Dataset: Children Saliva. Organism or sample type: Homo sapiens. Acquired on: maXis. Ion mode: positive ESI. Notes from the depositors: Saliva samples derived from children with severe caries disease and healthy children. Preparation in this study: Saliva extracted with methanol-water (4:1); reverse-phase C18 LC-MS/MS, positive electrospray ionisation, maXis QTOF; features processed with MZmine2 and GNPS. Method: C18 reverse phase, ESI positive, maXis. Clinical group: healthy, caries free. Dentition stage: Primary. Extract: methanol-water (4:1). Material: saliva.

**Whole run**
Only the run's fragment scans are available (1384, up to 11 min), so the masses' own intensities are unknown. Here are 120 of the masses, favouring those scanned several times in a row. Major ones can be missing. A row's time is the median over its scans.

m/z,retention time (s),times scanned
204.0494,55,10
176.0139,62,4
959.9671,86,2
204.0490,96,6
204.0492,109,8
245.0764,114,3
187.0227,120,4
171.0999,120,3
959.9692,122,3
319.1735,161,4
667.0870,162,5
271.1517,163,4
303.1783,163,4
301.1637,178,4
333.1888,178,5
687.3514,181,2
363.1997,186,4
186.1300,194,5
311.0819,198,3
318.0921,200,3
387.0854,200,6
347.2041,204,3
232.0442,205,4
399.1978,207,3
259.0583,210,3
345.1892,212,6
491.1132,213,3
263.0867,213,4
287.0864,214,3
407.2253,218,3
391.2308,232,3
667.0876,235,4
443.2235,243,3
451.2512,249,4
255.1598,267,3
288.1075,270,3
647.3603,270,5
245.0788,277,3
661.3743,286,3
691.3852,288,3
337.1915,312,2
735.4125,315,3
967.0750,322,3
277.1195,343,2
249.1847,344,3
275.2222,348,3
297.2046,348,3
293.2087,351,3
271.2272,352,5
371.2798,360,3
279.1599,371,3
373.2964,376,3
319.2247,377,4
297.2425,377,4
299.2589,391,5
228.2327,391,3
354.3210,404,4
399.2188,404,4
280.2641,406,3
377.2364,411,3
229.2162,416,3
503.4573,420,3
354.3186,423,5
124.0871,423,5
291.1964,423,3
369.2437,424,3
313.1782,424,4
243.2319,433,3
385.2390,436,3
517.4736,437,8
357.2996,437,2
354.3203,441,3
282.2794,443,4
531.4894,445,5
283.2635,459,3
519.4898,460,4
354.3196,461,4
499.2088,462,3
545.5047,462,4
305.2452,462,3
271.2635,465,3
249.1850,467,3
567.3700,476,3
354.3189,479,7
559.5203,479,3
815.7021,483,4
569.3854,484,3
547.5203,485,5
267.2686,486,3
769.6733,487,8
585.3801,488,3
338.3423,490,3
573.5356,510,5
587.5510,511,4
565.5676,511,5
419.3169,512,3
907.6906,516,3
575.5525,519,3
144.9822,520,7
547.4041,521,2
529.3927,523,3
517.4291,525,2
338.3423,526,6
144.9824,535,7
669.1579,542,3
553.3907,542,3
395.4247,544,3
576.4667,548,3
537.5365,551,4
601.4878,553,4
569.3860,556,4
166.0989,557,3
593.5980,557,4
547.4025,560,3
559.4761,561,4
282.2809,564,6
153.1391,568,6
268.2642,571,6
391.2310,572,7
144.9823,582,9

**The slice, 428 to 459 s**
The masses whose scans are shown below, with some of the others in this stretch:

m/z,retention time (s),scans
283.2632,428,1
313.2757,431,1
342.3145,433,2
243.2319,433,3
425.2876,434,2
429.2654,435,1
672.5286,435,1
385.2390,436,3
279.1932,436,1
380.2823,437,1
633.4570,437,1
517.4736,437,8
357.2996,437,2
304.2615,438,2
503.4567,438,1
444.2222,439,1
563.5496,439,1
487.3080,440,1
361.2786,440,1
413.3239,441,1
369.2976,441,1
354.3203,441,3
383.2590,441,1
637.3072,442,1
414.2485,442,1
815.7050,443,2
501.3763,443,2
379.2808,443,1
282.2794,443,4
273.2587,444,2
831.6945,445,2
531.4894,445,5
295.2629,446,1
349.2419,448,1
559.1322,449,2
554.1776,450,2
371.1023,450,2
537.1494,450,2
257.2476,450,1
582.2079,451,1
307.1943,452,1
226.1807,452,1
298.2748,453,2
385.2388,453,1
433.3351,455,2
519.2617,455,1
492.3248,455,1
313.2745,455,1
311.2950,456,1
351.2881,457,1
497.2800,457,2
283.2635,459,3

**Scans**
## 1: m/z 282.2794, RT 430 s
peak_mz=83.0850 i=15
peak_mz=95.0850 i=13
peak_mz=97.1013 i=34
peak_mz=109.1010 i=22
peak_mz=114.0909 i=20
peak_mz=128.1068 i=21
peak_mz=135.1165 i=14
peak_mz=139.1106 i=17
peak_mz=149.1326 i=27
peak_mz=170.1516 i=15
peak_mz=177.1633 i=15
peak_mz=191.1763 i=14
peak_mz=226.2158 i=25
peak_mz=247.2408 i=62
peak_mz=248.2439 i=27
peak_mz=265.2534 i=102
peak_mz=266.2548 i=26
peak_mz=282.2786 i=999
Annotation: Tentatively the lipid FA 18:1 amide (C18H35NO, [M+H]+). Confidence 0.59.
Peaks: 83.0850 = C6H11+; 95.0850 = C7H11+; 97.1013 = C7H13+; 109.1010 = C8H13+; 114.0909 = C6H12NO+; 128.1068 = C7H14NO+; 135.1165 = C10H15+; 139.1106 = C9H15O+; 149.1326 = C11H17+; 226.2158 = C14H28NO+; 247.2408 = C18H31+; 265.2534 = C18H33O+; 282.2786 = C18H36NO+ precursor

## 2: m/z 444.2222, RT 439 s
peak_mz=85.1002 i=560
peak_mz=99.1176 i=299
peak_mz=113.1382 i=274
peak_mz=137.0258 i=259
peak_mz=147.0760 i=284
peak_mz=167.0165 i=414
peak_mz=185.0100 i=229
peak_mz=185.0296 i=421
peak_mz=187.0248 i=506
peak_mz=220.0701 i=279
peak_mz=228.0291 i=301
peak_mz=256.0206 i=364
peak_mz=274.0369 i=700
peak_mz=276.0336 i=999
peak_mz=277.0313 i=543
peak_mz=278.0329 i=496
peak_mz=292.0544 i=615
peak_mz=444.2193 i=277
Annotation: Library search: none. Formula: undetermined. Small ions: 147.0760 C5H11N2O3+, 99.1176 C7H15+, 85.1002 C6H13+.

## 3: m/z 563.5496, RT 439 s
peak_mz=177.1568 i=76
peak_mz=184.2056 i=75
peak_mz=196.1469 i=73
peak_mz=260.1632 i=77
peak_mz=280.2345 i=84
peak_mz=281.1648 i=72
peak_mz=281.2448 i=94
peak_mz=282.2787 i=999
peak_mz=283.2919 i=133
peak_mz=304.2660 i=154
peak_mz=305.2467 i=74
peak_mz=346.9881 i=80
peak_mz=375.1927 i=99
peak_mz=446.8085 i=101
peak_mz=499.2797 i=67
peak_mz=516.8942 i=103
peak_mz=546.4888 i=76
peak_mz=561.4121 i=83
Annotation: Comes out with scan 1, and the two masses fit one molecule, C18H35NO, as [M+H]+ there and [2M+H]+ here. The ion is then C36H71N2O2+.
Peaks: 184.2056 = C12H26N+; 282.2787 = C18H36NO+; 305.2467 = C20H33O2+

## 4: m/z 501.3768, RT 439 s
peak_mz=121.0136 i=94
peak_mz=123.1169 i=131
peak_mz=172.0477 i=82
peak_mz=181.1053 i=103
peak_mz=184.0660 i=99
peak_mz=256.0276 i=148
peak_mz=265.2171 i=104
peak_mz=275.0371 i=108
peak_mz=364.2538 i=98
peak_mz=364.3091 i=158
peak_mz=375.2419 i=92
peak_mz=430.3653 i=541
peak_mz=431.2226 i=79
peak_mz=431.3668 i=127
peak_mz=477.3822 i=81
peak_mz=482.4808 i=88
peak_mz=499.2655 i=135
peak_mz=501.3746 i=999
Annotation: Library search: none. Formula: undetermined. Small ions: 123.1169 C9H15+.

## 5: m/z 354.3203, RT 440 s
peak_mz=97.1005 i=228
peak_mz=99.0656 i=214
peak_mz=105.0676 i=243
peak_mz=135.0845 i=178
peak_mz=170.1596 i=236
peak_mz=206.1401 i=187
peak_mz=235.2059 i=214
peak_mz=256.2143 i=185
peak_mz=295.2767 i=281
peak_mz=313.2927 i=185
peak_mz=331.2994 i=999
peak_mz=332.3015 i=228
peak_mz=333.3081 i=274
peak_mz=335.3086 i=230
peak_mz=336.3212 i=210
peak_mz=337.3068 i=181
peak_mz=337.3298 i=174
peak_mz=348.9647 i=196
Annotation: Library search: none. Formula: undetermined. Small ions: 99.0656 C3H7N4+, 97.1005 C7H13+.

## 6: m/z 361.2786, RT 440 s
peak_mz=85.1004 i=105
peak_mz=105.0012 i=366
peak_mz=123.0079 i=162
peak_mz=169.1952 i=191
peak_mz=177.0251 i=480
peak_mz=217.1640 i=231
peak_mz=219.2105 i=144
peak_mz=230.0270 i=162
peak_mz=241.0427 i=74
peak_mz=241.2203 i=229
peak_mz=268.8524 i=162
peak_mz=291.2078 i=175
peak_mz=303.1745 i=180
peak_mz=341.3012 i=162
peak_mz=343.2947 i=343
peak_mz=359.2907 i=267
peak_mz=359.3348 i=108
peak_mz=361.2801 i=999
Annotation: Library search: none. Formula: undetermined. Small ions: 169.1952 C12H25+, 85.1004 C6H13+.

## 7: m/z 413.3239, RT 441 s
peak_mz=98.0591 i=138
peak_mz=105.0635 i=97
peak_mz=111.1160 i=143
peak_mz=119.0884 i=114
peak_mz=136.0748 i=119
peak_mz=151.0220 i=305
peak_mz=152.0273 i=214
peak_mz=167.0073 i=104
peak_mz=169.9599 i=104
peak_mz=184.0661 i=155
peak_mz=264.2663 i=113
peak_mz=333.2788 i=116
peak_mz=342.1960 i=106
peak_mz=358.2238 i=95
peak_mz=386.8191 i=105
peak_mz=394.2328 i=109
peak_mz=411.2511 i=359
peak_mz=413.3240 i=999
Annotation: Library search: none. Formula: undetermined. Small ions: 111.1160 C8H15+.

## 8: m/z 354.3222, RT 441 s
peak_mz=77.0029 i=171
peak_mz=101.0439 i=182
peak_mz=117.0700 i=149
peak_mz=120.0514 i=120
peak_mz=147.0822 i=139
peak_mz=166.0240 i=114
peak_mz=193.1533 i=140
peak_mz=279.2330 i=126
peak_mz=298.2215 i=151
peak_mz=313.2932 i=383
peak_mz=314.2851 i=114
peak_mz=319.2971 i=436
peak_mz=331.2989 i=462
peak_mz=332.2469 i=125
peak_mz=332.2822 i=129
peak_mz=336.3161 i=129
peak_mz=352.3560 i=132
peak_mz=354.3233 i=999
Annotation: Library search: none. Formula: undetermined. Small ions: 117.0700 C9H9+.

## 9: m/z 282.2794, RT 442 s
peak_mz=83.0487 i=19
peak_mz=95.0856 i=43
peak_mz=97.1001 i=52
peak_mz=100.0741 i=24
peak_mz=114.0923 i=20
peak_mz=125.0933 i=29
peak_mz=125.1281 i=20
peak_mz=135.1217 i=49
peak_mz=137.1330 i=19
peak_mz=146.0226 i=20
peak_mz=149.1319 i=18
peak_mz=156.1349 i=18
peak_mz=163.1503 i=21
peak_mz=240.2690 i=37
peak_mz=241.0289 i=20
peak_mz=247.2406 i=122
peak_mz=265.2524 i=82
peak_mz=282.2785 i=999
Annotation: Ion formula C18H36NO+; adduct and structure open.

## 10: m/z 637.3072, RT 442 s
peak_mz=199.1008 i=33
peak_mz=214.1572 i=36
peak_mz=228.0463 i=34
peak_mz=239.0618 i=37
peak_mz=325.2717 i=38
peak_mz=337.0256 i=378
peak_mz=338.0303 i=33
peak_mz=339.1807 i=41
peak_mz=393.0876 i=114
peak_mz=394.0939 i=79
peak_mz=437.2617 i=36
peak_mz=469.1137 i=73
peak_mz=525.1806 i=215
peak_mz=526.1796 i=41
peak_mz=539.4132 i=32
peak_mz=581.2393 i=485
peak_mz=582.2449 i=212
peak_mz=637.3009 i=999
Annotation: Ion formula probably C33H51O8P2+. Confidence 0.58.
Ranked candidates for C33H50O8P2 [M+H]+: CC(C)(C)c1ccc(OP2(=O)OCC3(CO2)COP(=O)(Oc2ccc(C(C)(C)C)cc2C(C)(C)C)OC3)c(C(C)(C)C)c1 0.47; other 0.53
Peaks: 325.2717 = C20H37O3+; 393.0876 = C15H23O8P2+; 394.0939 = C15H24O8P2+•; 525.1806 = C25H35O8P2+; 581.2393 = C29H43O8P2+; 637.3009 = C33H51O8P2+ precursor

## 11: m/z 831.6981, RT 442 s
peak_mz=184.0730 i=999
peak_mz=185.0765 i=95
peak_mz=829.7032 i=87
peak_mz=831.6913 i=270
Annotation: Ion C47H96N2O7P+, likely [M+H]+ of C47H95N2O7P; structure open. Confidence 0.79.
Peaks: 184.0730 = C5H15NO4P+; 831.6913 = C47H96N2O7P+ precursor

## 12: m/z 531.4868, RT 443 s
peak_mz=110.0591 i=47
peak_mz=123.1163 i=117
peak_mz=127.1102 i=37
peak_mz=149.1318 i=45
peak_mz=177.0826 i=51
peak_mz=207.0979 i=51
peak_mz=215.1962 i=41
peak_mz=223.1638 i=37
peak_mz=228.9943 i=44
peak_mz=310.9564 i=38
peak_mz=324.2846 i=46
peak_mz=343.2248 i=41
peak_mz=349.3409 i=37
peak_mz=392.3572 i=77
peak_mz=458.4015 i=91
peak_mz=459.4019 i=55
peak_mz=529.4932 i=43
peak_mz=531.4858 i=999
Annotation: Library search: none. Formula: undetermined. Small ions: 149.1318 C11H17+, 123.1163 C9H15+.

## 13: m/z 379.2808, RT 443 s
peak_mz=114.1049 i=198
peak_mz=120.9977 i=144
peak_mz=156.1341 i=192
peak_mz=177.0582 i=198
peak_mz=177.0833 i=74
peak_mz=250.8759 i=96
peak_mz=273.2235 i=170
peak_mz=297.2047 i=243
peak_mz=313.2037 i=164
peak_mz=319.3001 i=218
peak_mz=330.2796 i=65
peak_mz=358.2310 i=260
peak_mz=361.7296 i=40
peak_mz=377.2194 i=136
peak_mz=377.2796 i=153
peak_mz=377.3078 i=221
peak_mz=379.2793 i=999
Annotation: Ion formula probably C21H40NaO4+. This ion alone may not settle the call.

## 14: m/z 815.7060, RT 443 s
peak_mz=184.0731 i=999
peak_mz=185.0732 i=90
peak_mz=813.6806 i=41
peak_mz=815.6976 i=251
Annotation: Ion C47H96N2O6P+, likely [M+H]+ of C47H95N2O6P; structure open. Confidence 0.87.
Peaks: 184.0731 = C5H15NO4P+; 815.6976 = C47H96N2O6P+ precursor

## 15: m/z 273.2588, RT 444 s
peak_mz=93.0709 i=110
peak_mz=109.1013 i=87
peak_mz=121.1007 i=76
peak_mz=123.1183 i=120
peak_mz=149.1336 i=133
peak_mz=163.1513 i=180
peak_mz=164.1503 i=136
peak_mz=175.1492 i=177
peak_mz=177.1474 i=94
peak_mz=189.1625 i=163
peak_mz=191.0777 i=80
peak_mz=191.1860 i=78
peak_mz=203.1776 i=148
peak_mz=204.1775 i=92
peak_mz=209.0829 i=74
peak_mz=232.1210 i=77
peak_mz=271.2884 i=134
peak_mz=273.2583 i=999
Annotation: Ion formula C20H33+; adduct and structure open.

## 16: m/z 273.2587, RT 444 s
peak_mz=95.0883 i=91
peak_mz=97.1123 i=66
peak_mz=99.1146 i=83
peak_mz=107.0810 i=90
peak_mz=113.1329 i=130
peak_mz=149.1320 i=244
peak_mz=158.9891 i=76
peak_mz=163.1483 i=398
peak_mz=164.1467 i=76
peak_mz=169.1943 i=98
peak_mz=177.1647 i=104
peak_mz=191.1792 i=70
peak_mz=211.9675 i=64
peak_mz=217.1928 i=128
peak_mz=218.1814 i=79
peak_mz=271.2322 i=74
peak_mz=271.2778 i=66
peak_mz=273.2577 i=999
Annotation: Ion formula C20H33+; adduct and structure open.

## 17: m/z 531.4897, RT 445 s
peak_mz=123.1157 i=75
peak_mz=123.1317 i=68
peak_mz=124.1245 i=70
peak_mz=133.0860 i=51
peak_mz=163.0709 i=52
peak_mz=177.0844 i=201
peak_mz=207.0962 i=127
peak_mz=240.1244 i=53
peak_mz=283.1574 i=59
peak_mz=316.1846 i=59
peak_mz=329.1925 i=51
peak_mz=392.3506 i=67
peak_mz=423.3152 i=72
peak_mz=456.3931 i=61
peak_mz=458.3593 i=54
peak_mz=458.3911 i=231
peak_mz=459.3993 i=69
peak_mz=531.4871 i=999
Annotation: Ion formula probably C34H63N2O2+. This scan alone may not settle the call.

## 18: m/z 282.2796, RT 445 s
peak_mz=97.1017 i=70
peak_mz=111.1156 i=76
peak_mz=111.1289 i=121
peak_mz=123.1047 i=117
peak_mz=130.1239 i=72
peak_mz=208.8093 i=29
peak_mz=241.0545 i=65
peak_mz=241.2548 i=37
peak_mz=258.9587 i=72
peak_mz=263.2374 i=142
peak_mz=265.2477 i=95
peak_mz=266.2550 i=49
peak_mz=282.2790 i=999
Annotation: Ion formula probably C18H36NO+.

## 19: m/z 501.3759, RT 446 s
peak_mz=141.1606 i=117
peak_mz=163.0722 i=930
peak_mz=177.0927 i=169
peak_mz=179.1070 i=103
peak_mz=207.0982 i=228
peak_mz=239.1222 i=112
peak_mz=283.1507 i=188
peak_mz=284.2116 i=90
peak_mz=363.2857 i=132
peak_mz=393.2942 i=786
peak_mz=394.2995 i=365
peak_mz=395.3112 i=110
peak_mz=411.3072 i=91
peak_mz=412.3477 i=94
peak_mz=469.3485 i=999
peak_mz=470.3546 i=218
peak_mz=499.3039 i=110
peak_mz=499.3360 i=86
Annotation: Ion formula probably C24H49N6O5+. Confidence 0.51.
Peaks: 179.1070 = C11H15O2+; 283.1507 = C13H21N3O4+•; 363.2857 = C18H39N2O5+; 395.3112 = C20H39N6O2+; 411.3072 = C20H39N6O3+; 469.3485 = C23H45N6O4+

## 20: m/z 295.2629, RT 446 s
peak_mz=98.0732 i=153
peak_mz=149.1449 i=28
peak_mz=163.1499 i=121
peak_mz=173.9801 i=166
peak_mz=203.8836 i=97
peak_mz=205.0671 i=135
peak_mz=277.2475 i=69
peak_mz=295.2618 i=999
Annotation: Ion formula probably C19H35O2+. This scan alone may not settle the call.

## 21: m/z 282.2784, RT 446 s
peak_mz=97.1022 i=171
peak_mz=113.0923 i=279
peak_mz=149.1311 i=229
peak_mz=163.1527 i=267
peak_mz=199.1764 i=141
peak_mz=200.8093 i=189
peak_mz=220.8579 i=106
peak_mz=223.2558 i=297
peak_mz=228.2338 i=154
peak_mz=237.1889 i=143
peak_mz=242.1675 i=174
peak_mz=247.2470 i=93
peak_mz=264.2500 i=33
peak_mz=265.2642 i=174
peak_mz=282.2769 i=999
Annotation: Ion formula probably C18H36NO+.

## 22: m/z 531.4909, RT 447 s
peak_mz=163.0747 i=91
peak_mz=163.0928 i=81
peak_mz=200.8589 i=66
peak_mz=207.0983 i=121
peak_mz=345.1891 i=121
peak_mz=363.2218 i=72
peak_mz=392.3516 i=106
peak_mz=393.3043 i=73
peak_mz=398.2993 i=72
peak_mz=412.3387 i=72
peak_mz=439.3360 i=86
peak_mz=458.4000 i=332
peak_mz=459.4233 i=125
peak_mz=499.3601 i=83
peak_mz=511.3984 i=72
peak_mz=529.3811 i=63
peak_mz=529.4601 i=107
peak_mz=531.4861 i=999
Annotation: Ion formula probably C34H63N2O2+. This scan alone may not settle the call.

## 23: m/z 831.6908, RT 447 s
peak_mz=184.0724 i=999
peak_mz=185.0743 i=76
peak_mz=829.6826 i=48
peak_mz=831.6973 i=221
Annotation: Ion C47H96N2O7P+, likely [M+H]+ of C47H95N2O7P; structure open. Confidence 0.81.
Peaks: 184.0724 = C5H15NO4P+; 831.6973 = C47H96N2O7P+ precursor

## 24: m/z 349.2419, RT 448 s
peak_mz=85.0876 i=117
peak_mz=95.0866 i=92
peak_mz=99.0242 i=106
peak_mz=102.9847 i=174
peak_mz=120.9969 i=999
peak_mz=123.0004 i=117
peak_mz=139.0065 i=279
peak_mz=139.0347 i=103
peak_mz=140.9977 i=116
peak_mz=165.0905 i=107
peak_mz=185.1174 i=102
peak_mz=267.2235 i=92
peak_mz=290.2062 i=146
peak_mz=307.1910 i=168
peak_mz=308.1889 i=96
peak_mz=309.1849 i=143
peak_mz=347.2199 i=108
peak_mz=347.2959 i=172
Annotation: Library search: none. Formula: undetermined. Small ions: 95.0866 C7H11+.

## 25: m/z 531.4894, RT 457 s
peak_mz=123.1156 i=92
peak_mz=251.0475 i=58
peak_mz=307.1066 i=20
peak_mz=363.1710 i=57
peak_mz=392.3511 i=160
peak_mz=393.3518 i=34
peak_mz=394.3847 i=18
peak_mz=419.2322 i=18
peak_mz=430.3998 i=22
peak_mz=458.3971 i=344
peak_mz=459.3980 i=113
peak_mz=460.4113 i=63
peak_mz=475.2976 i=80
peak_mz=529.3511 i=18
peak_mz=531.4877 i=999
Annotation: Ion C34H63N2O2+, likely [M+H]+ of C34H62N2O2; structure open. Confidence 0.76.
Peaks: 123.1156 = C9H15+; 392.3511 = C25H46NO2+; 458.3971 = C30H52NO2+; 531.4877 = C34H63N2O2+ precursor

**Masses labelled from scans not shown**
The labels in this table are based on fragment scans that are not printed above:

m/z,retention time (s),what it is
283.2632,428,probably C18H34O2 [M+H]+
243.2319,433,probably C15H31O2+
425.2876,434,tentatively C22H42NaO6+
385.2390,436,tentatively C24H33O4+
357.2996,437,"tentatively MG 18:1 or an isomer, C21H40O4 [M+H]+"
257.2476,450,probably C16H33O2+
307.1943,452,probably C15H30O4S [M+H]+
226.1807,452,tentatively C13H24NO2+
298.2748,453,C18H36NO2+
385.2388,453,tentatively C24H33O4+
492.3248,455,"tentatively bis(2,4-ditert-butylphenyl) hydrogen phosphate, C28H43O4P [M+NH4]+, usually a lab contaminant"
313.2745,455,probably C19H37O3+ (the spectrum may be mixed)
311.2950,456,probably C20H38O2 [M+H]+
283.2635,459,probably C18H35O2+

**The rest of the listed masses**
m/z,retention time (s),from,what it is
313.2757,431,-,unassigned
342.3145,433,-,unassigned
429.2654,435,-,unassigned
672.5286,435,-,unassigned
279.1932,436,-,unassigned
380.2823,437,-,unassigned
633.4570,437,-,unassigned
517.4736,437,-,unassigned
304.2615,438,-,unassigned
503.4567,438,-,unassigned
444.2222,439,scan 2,unassigned
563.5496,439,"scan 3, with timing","probably [2M+H]+ of the molecule that gives 282.2794 (tentatively FA 18:1 amide), usually a lab contaminant"
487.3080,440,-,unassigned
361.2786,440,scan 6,unassigned
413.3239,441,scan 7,unassigned
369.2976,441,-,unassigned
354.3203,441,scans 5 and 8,unassigned
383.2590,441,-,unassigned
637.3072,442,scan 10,tentatively C33H51O8P2+
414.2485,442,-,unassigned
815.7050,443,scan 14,probably C47H95N2O6P [M+H]+
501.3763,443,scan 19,tentatively C24H49N6O5+
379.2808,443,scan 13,tentatively C21H40NaO4+
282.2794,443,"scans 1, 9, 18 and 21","tentatively FA 18:1 amide, C18H35NO [M+H]+, usually a lab contaminant"
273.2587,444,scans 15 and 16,probably C20H33+
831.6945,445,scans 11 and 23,probably C47H95N2O7P [M+H]+
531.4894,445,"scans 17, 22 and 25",probably C34H62N2O2 [M+H]+
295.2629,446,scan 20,tentatively C19H35O2+
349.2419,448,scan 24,unassigned
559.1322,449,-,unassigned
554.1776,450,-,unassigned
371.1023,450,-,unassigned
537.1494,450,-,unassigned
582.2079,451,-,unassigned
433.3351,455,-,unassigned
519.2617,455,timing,"probably [M+2Na-H]+ of the molecule that gives 492.3248 (C28H43O4P), usually a lab contaminant"
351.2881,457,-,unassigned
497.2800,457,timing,"probably [M+Na]+ of the molecule that gives 492.3248 (C28H43O4P), usually a lab contaminant"

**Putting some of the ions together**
- At 443 s, 2 masses probably come from one molecule, tentatively FA 18:1 amide (C18H35NO), usually a lab contaminant: 282.2794 [M+H]+ and 563.5496 [2M+H]+.
- At 455 s, 3 masses probably come from one molecule, tentatively bis(2,4-ditert-butylphenyl) hydrogen phosphate (C28H43O4P), usually a lab contaminant: 492.3248 [M+NH4]+, 497.2800 [M+Na]+ and 519.2617 [M+2Na-H]+.